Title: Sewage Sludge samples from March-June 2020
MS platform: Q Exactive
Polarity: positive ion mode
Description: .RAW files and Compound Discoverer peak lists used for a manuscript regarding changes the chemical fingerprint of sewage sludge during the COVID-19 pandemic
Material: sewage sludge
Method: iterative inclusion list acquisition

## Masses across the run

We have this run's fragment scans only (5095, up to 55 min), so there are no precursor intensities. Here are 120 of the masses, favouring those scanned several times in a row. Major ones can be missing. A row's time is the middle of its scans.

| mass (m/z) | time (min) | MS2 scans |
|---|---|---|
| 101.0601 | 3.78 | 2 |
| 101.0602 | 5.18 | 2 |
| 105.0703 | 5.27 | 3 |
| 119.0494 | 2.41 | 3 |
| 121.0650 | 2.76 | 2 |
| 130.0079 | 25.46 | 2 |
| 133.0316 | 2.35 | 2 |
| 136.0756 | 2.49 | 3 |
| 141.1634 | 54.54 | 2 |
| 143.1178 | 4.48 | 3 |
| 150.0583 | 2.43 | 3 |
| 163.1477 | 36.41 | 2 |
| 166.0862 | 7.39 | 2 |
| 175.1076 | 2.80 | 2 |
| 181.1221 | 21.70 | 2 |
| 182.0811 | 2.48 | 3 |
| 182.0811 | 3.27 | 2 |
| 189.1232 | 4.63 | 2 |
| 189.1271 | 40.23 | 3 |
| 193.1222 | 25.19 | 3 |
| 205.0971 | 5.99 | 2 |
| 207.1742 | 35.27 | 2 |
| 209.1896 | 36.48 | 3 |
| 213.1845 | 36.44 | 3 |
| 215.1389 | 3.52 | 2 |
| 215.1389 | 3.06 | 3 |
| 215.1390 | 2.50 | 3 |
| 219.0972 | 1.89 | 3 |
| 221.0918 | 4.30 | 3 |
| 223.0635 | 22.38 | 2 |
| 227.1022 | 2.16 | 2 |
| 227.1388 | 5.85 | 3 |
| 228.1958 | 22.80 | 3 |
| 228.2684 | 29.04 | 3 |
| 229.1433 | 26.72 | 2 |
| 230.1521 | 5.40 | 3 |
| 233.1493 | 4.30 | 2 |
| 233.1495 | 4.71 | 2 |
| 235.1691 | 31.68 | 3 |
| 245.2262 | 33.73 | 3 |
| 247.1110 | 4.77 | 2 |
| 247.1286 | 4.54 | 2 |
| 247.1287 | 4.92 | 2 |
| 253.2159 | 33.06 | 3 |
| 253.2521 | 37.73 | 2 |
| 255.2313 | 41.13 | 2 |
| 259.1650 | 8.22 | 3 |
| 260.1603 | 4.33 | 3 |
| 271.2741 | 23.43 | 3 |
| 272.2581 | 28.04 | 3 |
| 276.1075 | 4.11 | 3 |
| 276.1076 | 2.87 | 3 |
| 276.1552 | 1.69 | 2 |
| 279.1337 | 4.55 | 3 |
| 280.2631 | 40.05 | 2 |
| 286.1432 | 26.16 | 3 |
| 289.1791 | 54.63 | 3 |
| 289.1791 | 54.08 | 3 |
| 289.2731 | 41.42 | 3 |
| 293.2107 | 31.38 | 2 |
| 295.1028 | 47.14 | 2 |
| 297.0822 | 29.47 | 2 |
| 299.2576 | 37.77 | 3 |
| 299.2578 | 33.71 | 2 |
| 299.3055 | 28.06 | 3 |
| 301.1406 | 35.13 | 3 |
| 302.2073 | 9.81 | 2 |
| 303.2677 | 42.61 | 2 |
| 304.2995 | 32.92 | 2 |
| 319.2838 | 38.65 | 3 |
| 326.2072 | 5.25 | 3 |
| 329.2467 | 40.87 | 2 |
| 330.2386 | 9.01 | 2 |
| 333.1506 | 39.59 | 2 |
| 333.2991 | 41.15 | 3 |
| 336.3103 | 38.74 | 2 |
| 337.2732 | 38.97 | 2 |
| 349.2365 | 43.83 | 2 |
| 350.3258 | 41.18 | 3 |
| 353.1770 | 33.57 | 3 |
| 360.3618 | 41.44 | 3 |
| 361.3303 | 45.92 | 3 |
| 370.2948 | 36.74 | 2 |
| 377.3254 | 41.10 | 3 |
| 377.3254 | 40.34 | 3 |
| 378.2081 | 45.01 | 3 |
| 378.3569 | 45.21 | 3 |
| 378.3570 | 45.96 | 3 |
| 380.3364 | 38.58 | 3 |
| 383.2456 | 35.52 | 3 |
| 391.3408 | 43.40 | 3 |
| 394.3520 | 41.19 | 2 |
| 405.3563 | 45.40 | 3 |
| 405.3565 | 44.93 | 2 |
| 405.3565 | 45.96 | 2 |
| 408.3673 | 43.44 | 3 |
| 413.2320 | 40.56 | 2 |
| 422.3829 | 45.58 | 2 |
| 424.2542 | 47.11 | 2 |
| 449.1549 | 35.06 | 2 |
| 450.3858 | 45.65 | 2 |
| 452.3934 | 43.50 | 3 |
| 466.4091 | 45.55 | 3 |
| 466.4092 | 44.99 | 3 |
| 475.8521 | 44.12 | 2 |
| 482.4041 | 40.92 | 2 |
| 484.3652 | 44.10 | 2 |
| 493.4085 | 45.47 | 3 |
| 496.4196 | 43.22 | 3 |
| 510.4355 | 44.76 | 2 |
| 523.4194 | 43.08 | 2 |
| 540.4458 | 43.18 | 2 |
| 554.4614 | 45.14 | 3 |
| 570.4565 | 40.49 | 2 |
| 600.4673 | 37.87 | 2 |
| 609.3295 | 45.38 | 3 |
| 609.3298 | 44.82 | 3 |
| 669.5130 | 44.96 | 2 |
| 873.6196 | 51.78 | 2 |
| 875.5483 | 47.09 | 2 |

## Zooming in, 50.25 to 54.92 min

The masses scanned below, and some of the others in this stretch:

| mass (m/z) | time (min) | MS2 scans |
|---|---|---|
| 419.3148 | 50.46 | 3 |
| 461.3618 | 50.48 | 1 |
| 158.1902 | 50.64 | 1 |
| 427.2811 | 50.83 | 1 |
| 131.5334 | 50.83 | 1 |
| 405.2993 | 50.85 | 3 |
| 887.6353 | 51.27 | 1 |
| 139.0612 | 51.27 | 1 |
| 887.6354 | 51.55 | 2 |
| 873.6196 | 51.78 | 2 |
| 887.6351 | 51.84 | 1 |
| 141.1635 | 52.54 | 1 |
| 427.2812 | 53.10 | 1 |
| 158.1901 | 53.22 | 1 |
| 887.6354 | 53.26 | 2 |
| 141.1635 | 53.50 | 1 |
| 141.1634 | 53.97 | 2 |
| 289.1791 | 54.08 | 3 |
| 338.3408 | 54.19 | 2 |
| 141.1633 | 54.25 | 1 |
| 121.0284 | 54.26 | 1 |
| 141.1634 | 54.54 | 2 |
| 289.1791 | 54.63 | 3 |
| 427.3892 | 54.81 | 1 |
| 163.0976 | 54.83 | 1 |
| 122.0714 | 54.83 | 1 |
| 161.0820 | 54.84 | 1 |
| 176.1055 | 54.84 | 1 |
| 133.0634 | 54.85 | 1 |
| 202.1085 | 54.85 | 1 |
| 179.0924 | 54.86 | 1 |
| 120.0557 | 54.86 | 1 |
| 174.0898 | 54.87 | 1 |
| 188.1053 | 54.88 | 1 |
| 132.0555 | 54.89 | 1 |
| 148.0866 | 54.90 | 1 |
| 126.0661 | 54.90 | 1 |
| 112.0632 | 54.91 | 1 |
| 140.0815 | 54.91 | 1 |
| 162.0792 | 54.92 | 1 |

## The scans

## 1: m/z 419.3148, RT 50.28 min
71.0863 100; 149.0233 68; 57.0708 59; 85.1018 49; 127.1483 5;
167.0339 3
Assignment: Putatively Diisononyl phthalate (C26H42O4, [M+H]+): C(=O)(OCCCCCCC(C)C)c1ccccc1C(=O)OCCCCCCC(C)C Stereochemistry is not determined. Compound class: Benzenoids / Benzene and substituted derivatives.
Peaks: 149.0233 C8H5O3+; 85.1018 C6H13+; 71.0863 C5H11+; 57.0708 C4H9+

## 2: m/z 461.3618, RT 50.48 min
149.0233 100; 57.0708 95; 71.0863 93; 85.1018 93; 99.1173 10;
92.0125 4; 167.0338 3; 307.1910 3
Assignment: Tentatively CC(C)CCCCCCCCOC(=O)c1ccccc1C(=O)OCCCCCCCC(C)C or a related isomer (C29H48O4, [M+H]+). Estimated probability 0.51. Class: Benzene and substituted derivatives.
Peaks: 149.0233 C8H5O3+; 99.1173 C7H15+; 85.1018 C6H13+; 71.0863 C5H11+; 57.0708 C4H9+
Ranked candidates for C29H48O4 [M+H]+: 16% CC(C)CCCCCCCCOC(=O)c1ccccc1C(=O)OCCCCCCCC(C)C; 8% 1-O-decyl 2-O-undecyl benzene-1,2-dicarboxylate, CCCCCCCCCCCOC(=O)c1ccccc1C(=O)OCCCCCCCCCC; 5% CC(C)CCCCCCCCCCOC(=O)c1ccccc1C(=O)OCCCCCC(C)C; 4% 1-O-decyl 2-O-(9-methyldecyl) benzene-1,2-dicarboxylate, CCCCCCCCCCOC(=O)c1ccccc1C(=O)OCCCCCCCCC(C)C; 3% 2-O-(8-methylnonyl) 1-O-undecyl benzene-1,2-dicarboxylate, CCCCCCCCCCCOC(=O)c1ccccc1C(=O)OCCCCCCCC(C)C; 64% none of these

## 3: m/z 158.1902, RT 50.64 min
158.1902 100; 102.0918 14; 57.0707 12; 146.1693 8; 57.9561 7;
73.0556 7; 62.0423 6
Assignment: Ion formula C10H24N+; adduct and structure open.

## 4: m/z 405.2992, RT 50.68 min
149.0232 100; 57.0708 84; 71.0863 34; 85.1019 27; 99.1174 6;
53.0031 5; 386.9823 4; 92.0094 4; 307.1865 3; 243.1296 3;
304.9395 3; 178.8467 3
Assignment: C25H41O4+; most likely C25H40O4 as [M+H]+. No structure assigned. Estimated probability 0.98. Class: Benzene and substituted derivatives.
Peaks: 149.0232 C8H5O3+; 99.1174 C7H15+; 85.1019 C6H13+; 71.0863 C5H11+; 57.0708 C4H9+; 53.0031 C3HO+
Ranked candidates for C25H40O4 [M+H]+: 20% 1-O-heptyl 2-O-(8-methylnonyl) benzene-1,2-dicarboxylate, CCCCCCCOC(=O)c1ccccc1C(=O)OCCCCCCCC(C)C; 10% CC(C)CCCCCCCOC(=O)c1ccccc1C(=O)OCCCCC(C)C (in silico); 5% CC(C)CCCCCCOC(=O)c1ccccc1C(=O)OCCCCCC(C)C; 4% CCCCCCCCCCOC(=O)c1ccccc1C(=O)OC(C(C)C)C(C)C; 61% none of these

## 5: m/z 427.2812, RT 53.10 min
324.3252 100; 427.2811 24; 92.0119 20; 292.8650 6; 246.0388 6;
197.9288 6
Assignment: Ion formula C25H40NaO4+; adduct and structure open. Another ion of the same compound would help confirm this. Much of the strong signal is not assigned to this ion.

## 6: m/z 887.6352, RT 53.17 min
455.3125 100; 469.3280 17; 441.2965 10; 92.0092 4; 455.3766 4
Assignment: Ion formula probably C54H88NaO8+.

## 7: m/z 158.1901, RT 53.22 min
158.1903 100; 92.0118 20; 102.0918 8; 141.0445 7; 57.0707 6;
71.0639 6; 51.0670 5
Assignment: Ion formula probably C10H24N+.

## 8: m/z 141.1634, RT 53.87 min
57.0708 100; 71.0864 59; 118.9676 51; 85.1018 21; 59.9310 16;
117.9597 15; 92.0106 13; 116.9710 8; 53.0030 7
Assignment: Ion formula C10H21+; adduct and structure open. Estimated probability 0.99.
Peaks: 85.1018 C6H13+; 71.0864 C5H11+; 57.0708 C4H9+

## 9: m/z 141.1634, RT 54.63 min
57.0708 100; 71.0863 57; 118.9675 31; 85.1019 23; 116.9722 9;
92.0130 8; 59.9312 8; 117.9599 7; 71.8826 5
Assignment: Ion formula C10H21+; adduct and structure open. Estimated probability 0.99.
Peaks: 85.1019 C6H13+; 71.0863 C5H11+; 57.0708 C4H9+

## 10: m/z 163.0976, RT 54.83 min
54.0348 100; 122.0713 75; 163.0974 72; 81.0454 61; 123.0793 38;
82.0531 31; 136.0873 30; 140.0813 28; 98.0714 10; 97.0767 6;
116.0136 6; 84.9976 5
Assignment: Ion formula C8H11N4+; adduct and structure open. Estimated probability 1.00.
Peaks: 163.0974 precursor; 136.0873 C7H10N3+; 123.0793 C6H9N3+•; 122.0713 C6H8N3+; 98.0714 C4H8N3+; 97.0767 C5H9N2+; 81.0454 C4H5N2+; 54.0348 C3H4N+

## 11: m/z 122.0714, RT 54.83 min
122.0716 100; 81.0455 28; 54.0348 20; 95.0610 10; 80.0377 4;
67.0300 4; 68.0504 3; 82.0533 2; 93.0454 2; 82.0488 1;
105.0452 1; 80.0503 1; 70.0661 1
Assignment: Ion formula C6H8N3+; adduct and structure open. Estimated probability 1.00.
Peaks: 122.0716 precursor; 105.0452 C6H5N2+; 95.0610 C5H7N2+; 93.0454 C5H5N2+; 81.0455 C4H5N2+; 80.0377 C4H4N2+•; 68.0504 C4H6N+; 67.0300 C3H3N2+; 54.0348 C3H4N+

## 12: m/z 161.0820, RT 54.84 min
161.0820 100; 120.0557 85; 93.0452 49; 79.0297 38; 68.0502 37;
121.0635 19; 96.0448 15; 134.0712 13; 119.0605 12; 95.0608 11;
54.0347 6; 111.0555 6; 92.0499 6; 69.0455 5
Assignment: Ion formula C8H9N4+; adduct and structure open. Estimated probability 1.00.
Peaks: 161.0820 precursor; 134.0712 C7H8N3+; 121.0635 C6H7N3+•; 120.0557 C6H6N3+; 119.0605 C7H7N2+; 95.0608 C5H7N2+; 93.0452 C5H5N2+; 92.0499 C6H6N+; 79.0297 C4H3N2+; 69.0455 C3H5N2+; 68.0502 C4H6N+; 54.0347 C3H4N+

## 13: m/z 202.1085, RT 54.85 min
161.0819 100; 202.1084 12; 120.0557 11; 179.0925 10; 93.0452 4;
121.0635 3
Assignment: Ion formula C10H12N5+; adduct and structure open. Estimated probability 0.99.
Peaks: 202.1084 precursor; 161.0819 C8H9N4+; 120.0557 C6H6N3+; 93.0452 C5H5N2+

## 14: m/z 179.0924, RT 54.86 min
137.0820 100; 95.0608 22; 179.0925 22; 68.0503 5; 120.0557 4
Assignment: C8H11N4O+; most likely C8H10N4O as [M+H]+. No structure assigned. Estimated probability 0.91.
Peaks: 179.0925 precursor; 137.0820 C6H9N4+; 120.0557 C6H6N3+; 95.0608 C5H7N2+; 68.0503 C4H6N+

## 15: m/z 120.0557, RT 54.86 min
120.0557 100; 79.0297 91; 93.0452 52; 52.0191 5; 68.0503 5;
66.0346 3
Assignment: Ion formula C6H6N3+; adduct and structure open. Estimated probability 1.00.
Peaks: 120.0557 precursor; 93.0452 C5H5N2+; 79.0297 C4H3N2+; 52.0191 C3H2N+

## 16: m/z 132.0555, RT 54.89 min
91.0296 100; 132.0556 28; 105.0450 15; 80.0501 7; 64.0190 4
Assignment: Ion formula C7H6N3+; adduct and structure open. Estimated probability 1.00.
Peaks: 132.0556 precursor; 105.0450 C6H5N2+; 91.0296 C5H3N2+

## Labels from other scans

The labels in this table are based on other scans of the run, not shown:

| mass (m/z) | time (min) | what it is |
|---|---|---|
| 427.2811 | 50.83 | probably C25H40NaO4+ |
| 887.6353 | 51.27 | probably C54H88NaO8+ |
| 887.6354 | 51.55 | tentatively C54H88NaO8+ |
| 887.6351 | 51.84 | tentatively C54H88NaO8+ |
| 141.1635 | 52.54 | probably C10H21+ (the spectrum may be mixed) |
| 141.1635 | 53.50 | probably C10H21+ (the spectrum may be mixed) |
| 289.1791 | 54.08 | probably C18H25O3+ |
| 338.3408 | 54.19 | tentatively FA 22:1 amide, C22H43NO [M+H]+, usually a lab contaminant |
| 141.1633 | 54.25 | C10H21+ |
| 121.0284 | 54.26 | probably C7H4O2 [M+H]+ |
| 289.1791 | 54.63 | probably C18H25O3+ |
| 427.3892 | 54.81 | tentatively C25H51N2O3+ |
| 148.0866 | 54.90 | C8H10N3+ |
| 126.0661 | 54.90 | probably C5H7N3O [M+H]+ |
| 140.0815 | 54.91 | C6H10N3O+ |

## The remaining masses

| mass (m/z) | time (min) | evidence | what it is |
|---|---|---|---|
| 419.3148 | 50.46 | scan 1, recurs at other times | putatively Diisononyl phthalate or an isomer, C26H42O4 [M+H]+, usually a lab contaminant (perhaps background, or a peak's tail) |
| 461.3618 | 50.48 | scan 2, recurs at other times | tentatively CC(C)CCCCCCCCOC(=O)c1ccccc1C(=O)OCCCCCCCC(C)C or an isomer, C29H48O4 [M+H]+, usually a lab contaminant (perhaps background, or a peak's tail) |
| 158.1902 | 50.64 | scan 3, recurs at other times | probably C10H24N+ (perhaps background, or a peak's tail) |
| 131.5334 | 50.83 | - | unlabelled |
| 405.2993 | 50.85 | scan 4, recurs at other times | probably C25H40O4 [M+H]+ (perhaps background, or a peak's tail) |
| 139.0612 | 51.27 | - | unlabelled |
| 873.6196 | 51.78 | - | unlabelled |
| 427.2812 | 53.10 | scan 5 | probably C25H40NaO4+ (the spectrum may be mixed) |
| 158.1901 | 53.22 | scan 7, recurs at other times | tentatively C10H24N+ (perhaps background, or a peak's tail) |
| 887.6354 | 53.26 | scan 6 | tentatively C54H88NaO8+ |
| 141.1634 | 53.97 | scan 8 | C10H21+ |
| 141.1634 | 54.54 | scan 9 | C10H21+ |
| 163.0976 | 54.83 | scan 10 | C8H11N4+ |
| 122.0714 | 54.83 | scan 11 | C6H8N3+ |
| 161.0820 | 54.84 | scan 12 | C8H9N4+ |
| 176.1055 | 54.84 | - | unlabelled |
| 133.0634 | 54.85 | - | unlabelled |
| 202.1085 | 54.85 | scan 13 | C10H12N5+ |
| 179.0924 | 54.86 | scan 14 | probably C8H10N4O [M+H]+ |
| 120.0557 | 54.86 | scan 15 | C6H6N3+ |
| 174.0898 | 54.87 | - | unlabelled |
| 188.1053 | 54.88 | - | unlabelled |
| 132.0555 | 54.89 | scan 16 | C7H6N3+ |
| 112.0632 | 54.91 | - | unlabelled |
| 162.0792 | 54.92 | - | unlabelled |